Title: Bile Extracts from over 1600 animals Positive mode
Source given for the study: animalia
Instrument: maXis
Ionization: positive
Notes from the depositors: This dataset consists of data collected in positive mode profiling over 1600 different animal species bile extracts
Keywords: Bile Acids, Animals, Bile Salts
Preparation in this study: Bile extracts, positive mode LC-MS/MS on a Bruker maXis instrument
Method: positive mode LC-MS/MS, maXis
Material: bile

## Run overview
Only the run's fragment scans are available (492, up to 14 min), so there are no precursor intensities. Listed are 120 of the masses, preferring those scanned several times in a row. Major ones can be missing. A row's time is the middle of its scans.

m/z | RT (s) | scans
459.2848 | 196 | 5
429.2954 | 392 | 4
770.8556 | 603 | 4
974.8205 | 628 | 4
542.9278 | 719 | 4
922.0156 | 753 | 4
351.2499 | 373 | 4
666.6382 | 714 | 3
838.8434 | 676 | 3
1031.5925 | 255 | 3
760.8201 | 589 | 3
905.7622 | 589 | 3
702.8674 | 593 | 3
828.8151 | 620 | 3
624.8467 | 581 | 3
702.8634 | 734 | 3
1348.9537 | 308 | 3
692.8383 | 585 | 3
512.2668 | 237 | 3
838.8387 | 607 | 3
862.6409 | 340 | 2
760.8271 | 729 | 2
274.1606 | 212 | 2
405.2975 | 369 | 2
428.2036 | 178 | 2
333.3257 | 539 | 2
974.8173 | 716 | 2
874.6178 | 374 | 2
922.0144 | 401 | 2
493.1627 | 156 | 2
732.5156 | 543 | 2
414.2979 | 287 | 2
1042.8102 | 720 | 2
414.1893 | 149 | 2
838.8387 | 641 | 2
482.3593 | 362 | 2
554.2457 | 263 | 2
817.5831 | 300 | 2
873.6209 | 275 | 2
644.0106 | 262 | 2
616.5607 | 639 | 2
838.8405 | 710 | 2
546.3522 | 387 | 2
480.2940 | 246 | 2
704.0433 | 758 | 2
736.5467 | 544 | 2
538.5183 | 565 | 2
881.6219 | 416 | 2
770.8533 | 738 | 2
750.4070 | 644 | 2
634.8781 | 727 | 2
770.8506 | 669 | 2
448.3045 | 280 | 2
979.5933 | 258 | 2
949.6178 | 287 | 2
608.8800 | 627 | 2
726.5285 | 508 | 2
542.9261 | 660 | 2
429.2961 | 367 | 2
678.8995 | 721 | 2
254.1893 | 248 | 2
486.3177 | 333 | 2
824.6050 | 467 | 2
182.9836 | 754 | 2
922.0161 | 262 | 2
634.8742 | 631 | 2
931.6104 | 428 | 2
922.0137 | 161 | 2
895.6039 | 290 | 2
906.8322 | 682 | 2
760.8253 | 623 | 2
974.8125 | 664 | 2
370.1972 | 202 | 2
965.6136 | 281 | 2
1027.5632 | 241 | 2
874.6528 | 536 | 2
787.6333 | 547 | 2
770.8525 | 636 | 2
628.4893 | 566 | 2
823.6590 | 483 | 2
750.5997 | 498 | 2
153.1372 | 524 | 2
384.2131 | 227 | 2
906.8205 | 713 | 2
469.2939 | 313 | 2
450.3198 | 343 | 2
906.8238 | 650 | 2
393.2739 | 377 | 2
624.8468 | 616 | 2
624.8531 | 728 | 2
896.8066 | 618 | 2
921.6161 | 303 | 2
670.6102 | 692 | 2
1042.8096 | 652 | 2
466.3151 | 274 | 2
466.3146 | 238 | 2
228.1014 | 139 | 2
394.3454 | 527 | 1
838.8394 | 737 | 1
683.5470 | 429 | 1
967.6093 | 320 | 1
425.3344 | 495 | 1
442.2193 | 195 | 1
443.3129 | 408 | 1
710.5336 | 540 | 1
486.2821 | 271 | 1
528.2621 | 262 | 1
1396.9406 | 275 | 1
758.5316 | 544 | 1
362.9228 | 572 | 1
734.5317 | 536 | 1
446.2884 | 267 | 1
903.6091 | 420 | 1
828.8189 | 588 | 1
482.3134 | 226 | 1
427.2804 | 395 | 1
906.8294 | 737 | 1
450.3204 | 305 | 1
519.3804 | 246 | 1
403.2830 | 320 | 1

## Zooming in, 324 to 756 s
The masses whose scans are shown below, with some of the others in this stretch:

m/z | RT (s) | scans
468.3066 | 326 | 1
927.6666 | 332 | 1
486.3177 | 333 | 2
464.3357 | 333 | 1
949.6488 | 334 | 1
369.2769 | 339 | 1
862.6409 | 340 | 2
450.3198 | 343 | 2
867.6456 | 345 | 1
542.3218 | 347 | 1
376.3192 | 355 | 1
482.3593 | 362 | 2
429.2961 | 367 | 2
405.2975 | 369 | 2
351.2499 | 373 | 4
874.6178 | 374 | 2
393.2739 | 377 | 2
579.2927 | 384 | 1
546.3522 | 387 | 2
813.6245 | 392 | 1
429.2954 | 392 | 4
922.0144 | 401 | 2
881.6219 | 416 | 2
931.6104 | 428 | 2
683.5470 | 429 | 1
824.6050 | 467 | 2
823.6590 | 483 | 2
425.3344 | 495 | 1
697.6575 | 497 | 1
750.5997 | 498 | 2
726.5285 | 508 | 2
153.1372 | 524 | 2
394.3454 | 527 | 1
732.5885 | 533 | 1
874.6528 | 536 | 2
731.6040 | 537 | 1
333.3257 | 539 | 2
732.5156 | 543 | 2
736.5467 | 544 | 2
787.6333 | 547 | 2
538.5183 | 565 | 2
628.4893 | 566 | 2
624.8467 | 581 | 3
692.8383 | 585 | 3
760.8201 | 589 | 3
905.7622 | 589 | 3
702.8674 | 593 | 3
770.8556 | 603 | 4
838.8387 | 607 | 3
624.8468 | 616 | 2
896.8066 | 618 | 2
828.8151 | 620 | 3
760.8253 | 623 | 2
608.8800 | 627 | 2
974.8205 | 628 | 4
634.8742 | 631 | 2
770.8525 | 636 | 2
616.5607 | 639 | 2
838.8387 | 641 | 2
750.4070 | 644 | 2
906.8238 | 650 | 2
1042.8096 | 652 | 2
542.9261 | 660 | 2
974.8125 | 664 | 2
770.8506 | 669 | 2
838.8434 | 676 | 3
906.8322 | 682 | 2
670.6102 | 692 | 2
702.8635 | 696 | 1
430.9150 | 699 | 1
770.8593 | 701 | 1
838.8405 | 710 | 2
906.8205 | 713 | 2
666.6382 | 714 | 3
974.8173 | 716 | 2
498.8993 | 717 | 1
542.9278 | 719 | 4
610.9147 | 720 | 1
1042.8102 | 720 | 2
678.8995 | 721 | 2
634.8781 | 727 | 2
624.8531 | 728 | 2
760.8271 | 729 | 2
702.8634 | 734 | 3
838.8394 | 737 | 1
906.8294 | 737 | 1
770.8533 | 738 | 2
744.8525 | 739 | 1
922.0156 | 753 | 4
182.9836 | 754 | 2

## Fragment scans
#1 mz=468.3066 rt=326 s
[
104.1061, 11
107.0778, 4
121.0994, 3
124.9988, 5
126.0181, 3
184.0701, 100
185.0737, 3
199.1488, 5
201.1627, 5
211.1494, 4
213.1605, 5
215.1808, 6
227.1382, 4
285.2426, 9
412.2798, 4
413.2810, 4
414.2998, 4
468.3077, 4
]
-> Level 3: LPC 14:0 | C22H46NO7P | [M+H]+. Branching and the place of the chain on the backbone are not determined.
Peaks:
  104.1061 = C5H14NO+
  124.9988 = C2H6O4P+
  199.1488 = C15H19+
  201.1627 = C15H21+
  213.1605 = C16H21+
  285.2426 = C17H33O3+
  414.2998 = C19H45NO6P+ (loss of C3H2O)
  468.3077 = precursor

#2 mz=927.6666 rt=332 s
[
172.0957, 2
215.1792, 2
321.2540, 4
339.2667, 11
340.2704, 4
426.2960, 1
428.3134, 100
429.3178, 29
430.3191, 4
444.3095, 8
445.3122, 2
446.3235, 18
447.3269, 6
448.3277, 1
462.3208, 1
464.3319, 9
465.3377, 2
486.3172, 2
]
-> Ion formula C54H91N2O10+; adduct and structure open. Confidence 0.99. Likely class: Steroids and steroid derivatives.
Possible structures for C27H45NO5 [2M+H]+ (probability):
  COC(=O)CNC(=O)CCC(C)C1CCC2C3C(O)CC4CC(O)CCC4(C)C3CCC12C (0.13)
  Sarcoursodeoxycholic acid, CC(CCC(=O)N(C)CC(=O)O)C1CCC2C3C(O)CC4CC(O)CCC4(C)C3CCC12C (0.10)
  Ala-HDCA, CC(NC(=O)CCC(C)C1CCC2C3CC(O)C4CC(O)CCC4(C)C3CCC12C)C(=O)O (in silico) (0.07)
  Alanine conjugated chenodeoxycholic acid, CC(NC(=O)CCC(C)C1CCC2C3C(O)CC4CC(O)CCC4(C)C3CCC12C)C(=O)O (0.05)
  not listed (0.65)
Peaks:
  339.2667 = C24H35O+
  428.3134 = C27H42NO3+
  444.3095 = C27H42NO4+
  446.3235 = C27H44NO4+

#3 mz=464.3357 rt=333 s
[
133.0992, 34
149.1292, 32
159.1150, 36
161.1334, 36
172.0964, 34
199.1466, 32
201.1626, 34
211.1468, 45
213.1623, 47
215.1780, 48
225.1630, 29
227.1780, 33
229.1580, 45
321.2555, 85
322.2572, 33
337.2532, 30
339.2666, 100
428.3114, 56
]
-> [M+H]+ of C27H45NO5: Ala-DCA, CC(NC(=O)CCC(C)C1CCC2C3CCC4CC(O)CCC4(C)C3CC(O)C12C)C(=O)O, or an isomer much like it. Confidence 0.95. Likely class: Steroids and steroid derivatives.
Possible structures for C27H45NO5 [M+H]+ (probability):
  Ala-DCA, CC(NC(=O)CCC(C)C1CCC2C3CCC4CC(O)CCC4(C)C3CC(O)C12C)C(=O)O (0.17)
  CC(CCC(=O)N(C)CC(=O)O)C1CCC2C3C(O)CC4CCCCC4(C)C3CC(O)C12C (0.04)
  CC(CCC(=O)N(C)CC(=O)O)C1CCC2C3CCC4CC(O)CCC4(C)C3CC(O)C12C (0.03)
  not listed (0.76)
Peaks:
  133.0992 = C10H13+
  159.1150 = C12H15+
  172.0964 = C8H14NO3+
  199.1466 = C15H19+
  201.1626 = C15H21+
  211.1468 = C16H19+
  213.1623 = C16H21+
  215.1780 = C16H23+
  225.1630 = C17H21+
  227.1780 = C17H23+
  229.1580 = C16H21O+
  321.2555 = C24H33+
  337.2532 = C24H33O+
  339.2666 = C24H35O+
  428.3114 = C27H42NO3+ (loss of 2 H2O)

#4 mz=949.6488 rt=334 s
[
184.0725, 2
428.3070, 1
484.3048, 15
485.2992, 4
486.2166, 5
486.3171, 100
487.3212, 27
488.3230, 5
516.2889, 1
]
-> Comes out with scan 3, and the two masses fit one molecule, C27H45NO5, as [M+H]+ there and [2M+Na]+ here. The ion is then C54H90N2NaO10+.

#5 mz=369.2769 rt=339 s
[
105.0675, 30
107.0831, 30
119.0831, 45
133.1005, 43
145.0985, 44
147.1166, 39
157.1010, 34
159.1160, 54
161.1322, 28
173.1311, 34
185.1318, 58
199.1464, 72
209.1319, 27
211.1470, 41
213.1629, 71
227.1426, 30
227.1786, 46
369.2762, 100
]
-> Ion formula C25H37O2+; adduct and structure open. This scan alone may not settle the call. Confidence 0.98.
Peaks:
  105.0675 = C8H9+
  107.0831 = C8H11+
  119.0831 = C9H11+
  133.1005 = C10H13+
  147.1166 = C11H15+
  157.1010 = C12H13+
  159.1160 = C12H15+
  161.1322 = C12H17+
  173.1311 = C13H17+
  185.1318 = C14H17+
  199.1464 = C15H19+
  209.1319 = C16H17+
  211.1470 = C16H19+
  213.1629 = C16H21+
  227.1426 = C16H19O+
  227.1786 = C17H23+
  369.2762 = precursor

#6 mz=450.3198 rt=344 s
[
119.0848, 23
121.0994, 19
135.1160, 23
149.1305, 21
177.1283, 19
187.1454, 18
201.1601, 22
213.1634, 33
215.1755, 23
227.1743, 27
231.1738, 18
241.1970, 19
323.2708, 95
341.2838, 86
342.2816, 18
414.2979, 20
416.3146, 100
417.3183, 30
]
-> Ion formula C26H44NO5+; adduct and structure open. Confidence 0.98. Likely class: Steroids and steroid derivatives. This scan alone may not settle the call.
Peaks:
  119.0848 = C9H11+
  121.0994 = C9H13+
  135.1160 = C10H15+
  149.1305 = C11H17+
  187.1454 = C14H19+
  213.1634 = C16H21+
  231.1738 = C16H23O+
  323.2708 = C24H35+
  341.2838 = C24H37O+
  414.2979 = C26H40NO3+ (loss of 2 H2O)

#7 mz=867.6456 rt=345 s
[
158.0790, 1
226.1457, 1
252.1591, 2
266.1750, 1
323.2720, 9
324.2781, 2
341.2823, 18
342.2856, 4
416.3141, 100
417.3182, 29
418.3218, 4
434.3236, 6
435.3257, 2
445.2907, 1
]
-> Ion formula C52H87N2O8+; adduct and structure open. Confidence 0.98. Likely class: Steroids and steroid derivatives.
Peaks:
  323.2720 = C24H35+
  341.2823 = C24H37O+
  416.3141 = C26H42NO3+
  434.3236 = C26H44NO4+

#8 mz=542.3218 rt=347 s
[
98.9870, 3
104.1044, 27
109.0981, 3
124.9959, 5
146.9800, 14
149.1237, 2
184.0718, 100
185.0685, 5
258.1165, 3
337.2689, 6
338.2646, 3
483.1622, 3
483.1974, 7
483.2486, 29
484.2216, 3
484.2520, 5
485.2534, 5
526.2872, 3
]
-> Best ion formula, uncertain: C26H50NNaO7P+. Confidence 0.87. Likely class: Glycerophospholipids.
Peaks:
  146.9800 = C2H5NaO4P+
  483.2486 = C23H41NaO7P+ (loss of C3H9N)

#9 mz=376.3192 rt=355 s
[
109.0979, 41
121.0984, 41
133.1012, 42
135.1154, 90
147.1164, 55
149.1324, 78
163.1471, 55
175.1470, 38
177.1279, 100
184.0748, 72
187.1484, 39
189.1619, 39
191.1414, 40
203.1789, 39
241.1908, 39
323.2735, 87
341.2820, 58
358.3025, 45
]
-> Best formula C24H41NO2 as [M+H]+; not identified further.
Peaks:
  133.1012 = C10H13+
  135.1154 = C10H15+
  147.1164 = C11H15+
  149.1324 = C11H17+
  163.1471 = C12H19+
  175.1470 = C13H19+
  177.1279 = C12H17O+
  187.1484 = C14H19+
  189.1619 = C14H21+
  191.1414 = C13H19O+
  203.1789 = C15H23+
  323.2735 = C24H35+ (loss of 2 H2O + NH3)
  341.2820 = C24H37O+ (loss of H2O + NH3)

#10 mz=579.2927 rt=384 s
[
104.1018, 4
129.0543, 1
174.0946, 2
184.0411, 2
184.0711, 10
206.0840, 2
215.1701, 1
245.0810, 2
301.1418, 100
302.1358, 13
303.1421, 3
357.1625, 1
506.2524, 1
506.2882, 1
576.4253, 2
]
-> Ion formula C32H44NaO8+; adduct and structure open. Confidence 0.91.

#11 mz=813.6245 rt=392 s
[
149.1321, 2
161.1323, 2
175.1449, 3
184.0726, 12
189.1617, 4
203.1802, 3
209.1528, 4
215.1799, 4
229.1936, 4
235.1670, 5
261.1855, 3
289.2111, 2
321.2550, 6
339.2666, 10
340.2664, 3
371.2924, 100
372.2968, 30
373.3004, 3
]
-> Ion formula C50H85O8+; adduct and structure open. Confidence 1.00. Likely class: Steroids and steroid derivatives.
Peaks:
  215.1799 = C16H23+
  235.1670 = C15H23O2+
  321.2550 = C24H33+
  339.2666 = C24H35O+
  371.2924 = C25H39O2+

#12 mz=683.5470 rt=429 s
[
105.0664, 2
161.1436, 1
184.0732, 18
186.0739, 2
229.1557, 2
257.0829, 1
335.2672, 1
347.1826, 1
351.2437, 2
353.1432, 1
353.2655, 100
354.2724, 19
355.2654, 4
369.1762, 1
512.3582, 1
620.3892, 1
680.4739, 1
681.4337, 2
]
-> Ion formula C38H76NaO8+; adduct and structure open. Confidence 0.95.

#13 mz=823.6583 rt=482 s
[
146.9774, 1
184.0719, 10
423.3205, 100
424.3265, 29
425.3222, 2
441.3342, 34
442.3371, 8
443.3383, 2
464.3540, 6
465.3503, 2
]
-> Ion formula C54H88NaO4+; adduct and structure open. Confidence 0.94. Likely class: Steroids and steroid derivatives.

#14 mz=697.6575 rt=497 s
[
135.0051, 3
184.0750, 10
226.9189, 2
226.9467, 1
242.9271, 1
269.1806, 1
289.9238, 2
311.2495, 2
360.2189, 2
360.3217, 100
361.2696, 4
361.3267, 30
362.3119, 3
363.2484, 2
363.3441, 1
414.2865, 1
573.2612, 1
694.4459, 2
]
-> Ion formula C44H86N2NaO2+; adduct and structure open. Another ion of the same compound would help confirm this. Confidence 0.93.

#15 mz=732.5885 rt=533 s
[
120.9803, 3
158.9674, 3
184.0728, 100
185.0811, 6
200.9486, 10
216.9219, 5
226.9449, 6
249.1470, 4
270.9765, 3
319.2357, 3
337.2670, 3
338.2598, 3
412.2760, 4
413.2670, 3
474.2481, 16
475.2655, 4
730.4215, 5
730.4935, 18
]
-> Lipid: PC O-33:1 (C41H82NO7P, [M+H]+).
Peaks:
  185.0811 = C9H13O4+

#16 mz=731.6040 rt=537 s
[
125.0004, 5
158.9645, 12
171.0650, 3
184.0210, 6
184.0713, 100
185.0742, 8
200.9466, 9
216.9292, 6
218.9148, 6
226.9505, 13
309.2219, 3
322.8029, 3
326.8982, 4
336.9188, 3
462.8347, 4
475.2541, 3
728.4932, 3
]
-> SM 36:1;O2, C41H83N2O6P, [M+H]+; sphingomyelin by its class-specific fragments.
Peaks:
  125.0004 = C2H6O4P+
  184.0713 = C5H15NO4P+

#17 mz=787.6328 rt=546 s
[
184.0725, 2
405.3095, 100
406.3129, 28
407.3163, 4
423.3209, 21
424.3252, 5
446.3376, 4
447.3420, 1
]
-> Ion formula C54H84NaO2+; adduct and structure open. Confidence 1.00. Likely class: Steroids and steroid derivatives.

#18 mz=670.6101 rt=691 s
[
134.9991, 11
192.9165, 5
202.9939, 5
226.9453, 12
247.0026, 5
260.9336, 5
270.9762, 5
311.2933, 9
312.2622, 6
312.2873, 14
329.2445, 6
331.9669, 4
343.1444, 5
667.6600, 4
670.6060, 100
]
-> Best ion formula, uncertain: C44H80NO3+. This scan alone may not settle the call.

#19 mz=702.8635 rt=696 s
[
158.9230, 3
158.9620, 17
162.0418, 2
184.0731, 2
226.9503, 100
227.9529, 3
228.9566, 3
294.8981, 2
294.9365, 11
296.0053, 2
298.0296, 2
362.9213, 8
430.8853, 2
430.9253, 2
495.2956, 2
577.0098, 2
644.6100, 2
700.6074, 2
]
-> Reads as salt cluster ion. This scan alone may not settle the call. Confidence 0.69.

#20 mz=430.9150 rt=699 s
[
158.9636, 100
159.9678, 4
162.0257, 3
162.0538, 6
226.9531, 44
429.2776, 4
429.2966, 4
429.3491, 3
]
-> Reads as salt cluster ion. Confidence 0.80.

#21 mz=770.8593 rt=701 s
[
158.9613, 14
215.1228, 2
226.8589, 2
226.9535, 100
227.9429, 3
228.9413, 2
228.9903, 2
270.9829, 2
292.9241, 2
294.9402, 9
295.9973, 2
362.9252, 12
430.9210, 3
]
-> Probably not a sample metabolite as such: salt cluster ion, C11H7O18F6Na10+. Confidence 0.90.

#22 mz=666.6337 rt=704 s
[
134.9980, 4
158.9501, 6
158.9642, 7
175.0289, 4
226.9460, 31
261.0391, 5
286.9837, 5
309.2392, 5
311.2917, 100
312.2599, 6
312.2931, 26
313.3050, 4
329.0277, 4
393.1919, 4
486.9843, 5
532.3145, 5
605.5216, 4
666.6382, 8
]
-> Best ion formula, uncertain: C42H84NO4+. This scan alone may not settle the call. Confidence 0.70.
Peaks:
  309.2392 = C19H33O3+
  311.2917 = C20H39O2+
  313.3050 = C20H41O2+
  666.6382 = precursor

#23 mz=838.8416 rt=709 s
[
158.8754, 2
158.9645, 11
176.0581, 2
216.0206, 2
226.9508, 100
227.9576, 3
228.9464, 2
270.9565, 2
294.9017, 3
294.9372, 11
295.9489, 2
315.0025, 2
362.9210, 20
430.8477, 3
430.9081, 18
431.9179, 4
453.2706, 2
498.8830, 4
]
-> Reads as salt cluster ion. Confidence 0.89.

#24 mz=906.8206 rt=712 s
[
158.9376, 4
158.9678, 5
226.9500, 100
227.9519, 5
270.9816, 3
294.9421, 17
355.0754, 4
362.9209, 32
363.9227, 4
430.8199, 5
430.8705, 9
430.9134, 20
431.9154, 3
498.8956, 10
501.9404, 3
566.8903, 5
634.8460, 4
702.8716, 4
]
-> Reads as salt cluster ion. Confidence 0.90.

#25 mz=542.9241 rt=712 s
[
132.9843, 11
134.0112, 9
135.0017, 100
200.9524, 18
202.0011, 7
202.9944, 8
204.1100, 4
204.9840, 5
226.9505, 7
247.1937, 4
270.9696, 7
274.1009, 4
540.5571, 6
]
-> Reads as inorganic or metal-containing ion. This scan alone may not settle the call. Confidence 0.69.

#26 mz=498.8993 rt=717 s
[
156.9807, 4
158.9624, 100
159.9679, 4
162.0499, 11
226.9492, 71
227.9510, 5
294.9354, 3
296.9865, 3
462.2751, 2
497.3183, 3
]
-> Reads as salt cluster ion. Confidence 0.80.

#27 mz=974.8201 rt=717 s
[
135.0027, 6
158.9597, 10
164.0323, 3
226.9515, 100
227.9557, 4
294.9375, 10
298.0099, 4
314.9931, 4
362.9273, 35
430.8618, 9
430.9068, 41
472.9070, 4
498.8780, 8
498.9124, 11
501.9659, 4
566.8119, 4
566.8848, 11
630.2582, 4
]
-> Probably not a sample metabolite as such: salt cluster ion, C14H14O28Na15+. Confidence 0.65.

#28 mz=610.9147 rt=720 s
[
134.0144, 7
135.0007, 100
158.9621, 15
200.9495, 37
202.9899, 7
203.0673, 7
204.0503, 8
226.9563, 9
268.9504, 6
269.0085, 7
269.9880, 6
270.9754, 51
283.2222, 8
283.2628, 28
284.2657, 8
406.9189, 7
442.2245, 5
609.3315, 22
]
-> Reads as inorganic or metal-containing ion. This scan alone may not settle the call. Confidence 0.75.

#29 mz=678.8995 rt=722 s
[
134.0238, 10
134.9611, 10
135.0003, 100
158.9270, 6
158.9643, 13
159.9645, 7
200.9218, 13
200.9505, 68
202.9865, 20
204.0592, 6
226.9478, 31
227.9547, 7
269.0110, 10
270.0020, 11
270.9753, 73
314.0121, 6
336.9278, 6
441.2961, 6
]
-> Reads as inorganic or metal-containing ion. Confidence 0.80.

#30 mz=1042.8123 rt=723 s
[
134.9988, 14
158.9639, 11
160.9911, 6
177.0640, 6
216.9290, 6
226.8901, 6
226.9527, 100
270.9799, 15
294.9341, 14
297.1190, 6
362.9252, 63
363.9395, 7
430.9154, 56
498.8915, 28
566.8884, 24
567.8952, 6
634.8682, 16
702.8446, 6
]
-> Probably not a sample metabolite as such: salt cluster ion, C15H13O28F3Na15+. Confidence 0.95.

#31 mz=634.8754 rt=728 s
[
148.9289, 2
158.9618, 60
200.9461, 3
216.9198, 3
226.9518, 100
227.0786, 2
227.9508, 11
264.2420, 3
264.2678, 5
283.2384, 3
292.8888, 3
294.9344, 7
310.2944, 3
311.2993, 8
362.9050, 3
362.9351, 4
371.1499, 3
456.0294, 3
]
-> Reads as salt cluster ion. Confidence 0.80.

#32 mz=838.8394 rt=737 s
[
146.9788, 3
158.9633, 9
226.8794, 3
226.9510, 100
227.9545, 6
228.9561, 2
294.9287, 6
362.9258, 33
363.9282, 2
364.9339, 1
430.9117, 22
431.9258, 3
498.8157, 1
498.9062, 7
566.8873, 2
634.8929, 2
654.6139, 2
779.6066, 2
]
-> Reads as salt cluster ion. Confidence 0.89.

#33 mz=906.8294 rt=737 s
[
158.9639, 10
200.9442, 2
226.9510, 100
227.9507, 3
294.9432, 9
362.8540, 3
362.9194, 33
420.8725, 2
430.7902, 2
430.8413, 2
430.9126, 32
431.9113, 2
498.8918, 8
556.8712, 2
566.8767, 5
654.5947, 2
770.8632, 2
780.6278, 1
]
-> Reads as salt cluster ion. Confidence 0.90.

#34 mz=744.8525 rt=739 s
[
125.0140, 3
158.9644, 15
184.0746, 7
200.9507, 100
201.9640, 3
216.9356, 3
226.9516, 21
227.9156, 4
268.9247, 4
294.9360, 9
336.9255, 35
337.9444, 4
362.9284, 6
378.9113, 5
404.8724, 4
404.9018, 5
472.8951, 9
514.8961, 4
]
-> Probably not a sample metabolite as such: salt cluster ion, C8H13O22PNa11+. Confidence 0.62.

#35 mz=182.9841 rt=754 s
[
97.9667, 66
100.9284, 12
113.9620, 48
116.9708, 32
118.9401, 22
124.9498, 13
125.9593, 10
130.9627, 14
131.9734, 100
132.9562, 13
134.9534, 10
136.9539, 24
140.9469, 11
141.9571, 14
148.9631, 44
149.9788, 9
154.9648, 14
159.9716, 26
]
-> Reads as inorganic or metal-containing ion. Confidence 0.80.

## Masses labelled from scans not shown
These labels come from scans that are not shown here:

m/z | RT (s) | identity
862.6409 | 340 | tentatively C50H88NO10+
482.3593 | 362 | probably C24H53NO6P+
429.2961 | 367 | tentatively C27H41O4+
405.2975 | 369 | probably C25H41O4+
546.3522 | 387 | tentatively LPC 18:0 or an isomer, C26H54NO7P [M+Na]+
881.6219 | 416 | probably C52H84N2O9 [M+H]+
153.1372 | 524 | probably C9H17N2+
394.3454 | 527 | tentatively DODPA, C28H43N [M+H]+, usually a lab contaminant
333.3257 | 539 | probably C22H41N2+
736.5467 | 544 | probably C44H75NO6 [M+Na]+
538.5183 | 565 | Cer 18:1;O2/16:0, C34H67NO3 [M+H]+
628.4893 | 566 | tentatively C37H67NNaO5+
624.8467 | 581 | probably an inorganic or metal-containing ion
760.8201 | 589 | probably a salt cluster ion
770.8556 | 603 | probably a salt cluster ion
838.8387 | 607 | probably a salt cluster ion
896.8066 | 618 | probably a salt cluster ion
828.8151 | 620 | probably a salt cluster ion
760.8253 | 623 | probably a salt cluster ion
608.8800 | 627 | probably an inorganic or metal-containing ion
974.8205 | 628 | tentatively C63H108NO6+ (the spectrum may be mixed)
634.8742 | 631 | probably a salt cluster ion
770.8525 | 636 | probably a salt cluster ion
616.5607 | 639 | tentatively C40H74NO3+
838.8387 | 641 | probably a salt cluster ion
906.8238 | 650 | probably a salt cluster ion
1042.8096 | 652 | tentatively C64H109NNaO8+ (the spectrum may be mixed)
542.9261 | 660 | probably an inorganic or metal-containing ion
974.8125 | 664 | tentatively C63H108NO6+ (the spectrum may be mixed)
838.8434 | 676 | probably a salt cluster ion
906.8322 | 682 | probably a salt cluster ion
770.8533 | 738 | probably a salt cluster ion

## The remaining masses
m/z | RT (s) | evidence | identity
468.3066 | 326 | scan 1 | LPC 14:0, C22H46NO7P [M+H]+
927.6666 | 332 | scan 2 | C54H91N2O10+
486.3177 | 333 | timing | probably [M+Na]+ of the molecule that gives 464.3357 (Ala-DCA or an isomer)
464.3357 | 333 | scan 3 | Ala-DCA or an isomer, C27H45NO5 [M+H]+
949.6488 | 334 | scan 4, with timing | probably [2M+Na]+ of the molecule that gives 464.3357 (Ala-DCA or an isomer)
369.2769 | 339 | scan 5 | probably C25H37O2+
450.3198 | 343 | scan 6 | probably C26H44NO5+
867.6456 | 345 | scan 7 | C52H87N2O8+
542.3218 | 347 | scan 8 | tentatively C26H50NNaO7P+
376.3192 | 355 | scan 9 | probably C24H41NO2 [M+H]+
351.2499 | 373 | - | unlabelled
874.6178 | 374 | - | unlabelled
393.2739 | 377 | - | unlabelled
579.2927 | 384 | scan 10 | C32H44NaO8+
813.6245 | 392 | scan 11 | C50H85O8+
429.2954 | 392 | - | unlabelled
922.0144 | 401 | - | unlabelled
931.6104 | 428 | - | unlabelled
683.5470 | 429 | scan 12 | C38H76NaO8+
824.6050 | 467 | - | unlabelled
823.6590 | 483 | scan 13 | C54H88NaO4+
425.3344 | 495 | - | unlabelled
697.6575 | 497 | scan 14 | probably C44H86N2NaO2+
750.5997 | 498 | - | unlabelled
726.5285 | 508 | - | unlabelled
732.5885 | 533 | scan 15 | PC O-33:1, C41H82NO7P [M+H]+
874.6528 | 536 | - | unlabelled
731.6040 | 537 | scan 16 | SM 36:1;O2, C41H83N2O6P [M+H]+
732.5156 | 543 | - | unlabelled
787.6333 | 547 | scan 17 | C54H84NaO2+
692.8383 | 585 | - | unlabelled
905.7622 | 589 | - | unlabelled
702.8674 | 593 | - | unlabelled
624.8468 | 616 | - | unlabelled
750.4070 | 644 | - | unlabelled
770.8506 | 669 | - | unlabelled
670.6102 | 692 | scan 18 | tentatively C44H80NO3+
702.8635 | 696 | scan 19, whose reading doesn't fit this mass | unlabelled
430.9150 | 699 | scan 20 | probably a salt cluster ion
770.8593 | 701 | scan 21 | probably a salt cluster ion
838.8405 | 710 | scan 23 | probably a salt cluster ion
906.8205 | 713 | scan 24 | probably a salt cluster ion
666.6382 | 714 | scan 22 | tentatively C42H84NO4+
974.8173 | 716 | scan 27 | probably a salt cluster ion
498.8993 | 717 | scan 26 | probably a salt cluster ion
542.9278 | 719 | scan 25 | probably an inorganic or metal-containing ion
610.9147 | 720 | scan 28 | probably an inorganic or metal-containing ion
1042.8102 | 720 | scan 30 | probably a salt cluster ion
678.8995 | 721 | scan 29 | probably an inorganic or metal-containing ion
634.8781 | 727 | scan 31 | probably a salt cluster ion
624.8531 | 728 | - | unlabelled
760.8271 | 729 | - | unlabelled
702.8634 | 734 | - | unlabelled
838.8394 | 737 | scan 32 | probably a salt cluster ion
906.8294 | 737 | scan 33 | probably a salt cluster ion
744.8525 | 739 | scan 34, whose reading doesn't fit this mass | unlabelled
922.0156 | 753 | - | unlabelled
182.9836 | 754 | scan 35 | probably an inorganic or metal-containing ion

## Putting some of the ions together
- At 333 s, 3 masses probably come from one molecule, Ala-DCA or an isomer (C27H45NO5): 464.3357 [M+H]+, 486.3177 [M+Na]+ and 949.6488 [2M+Na]+.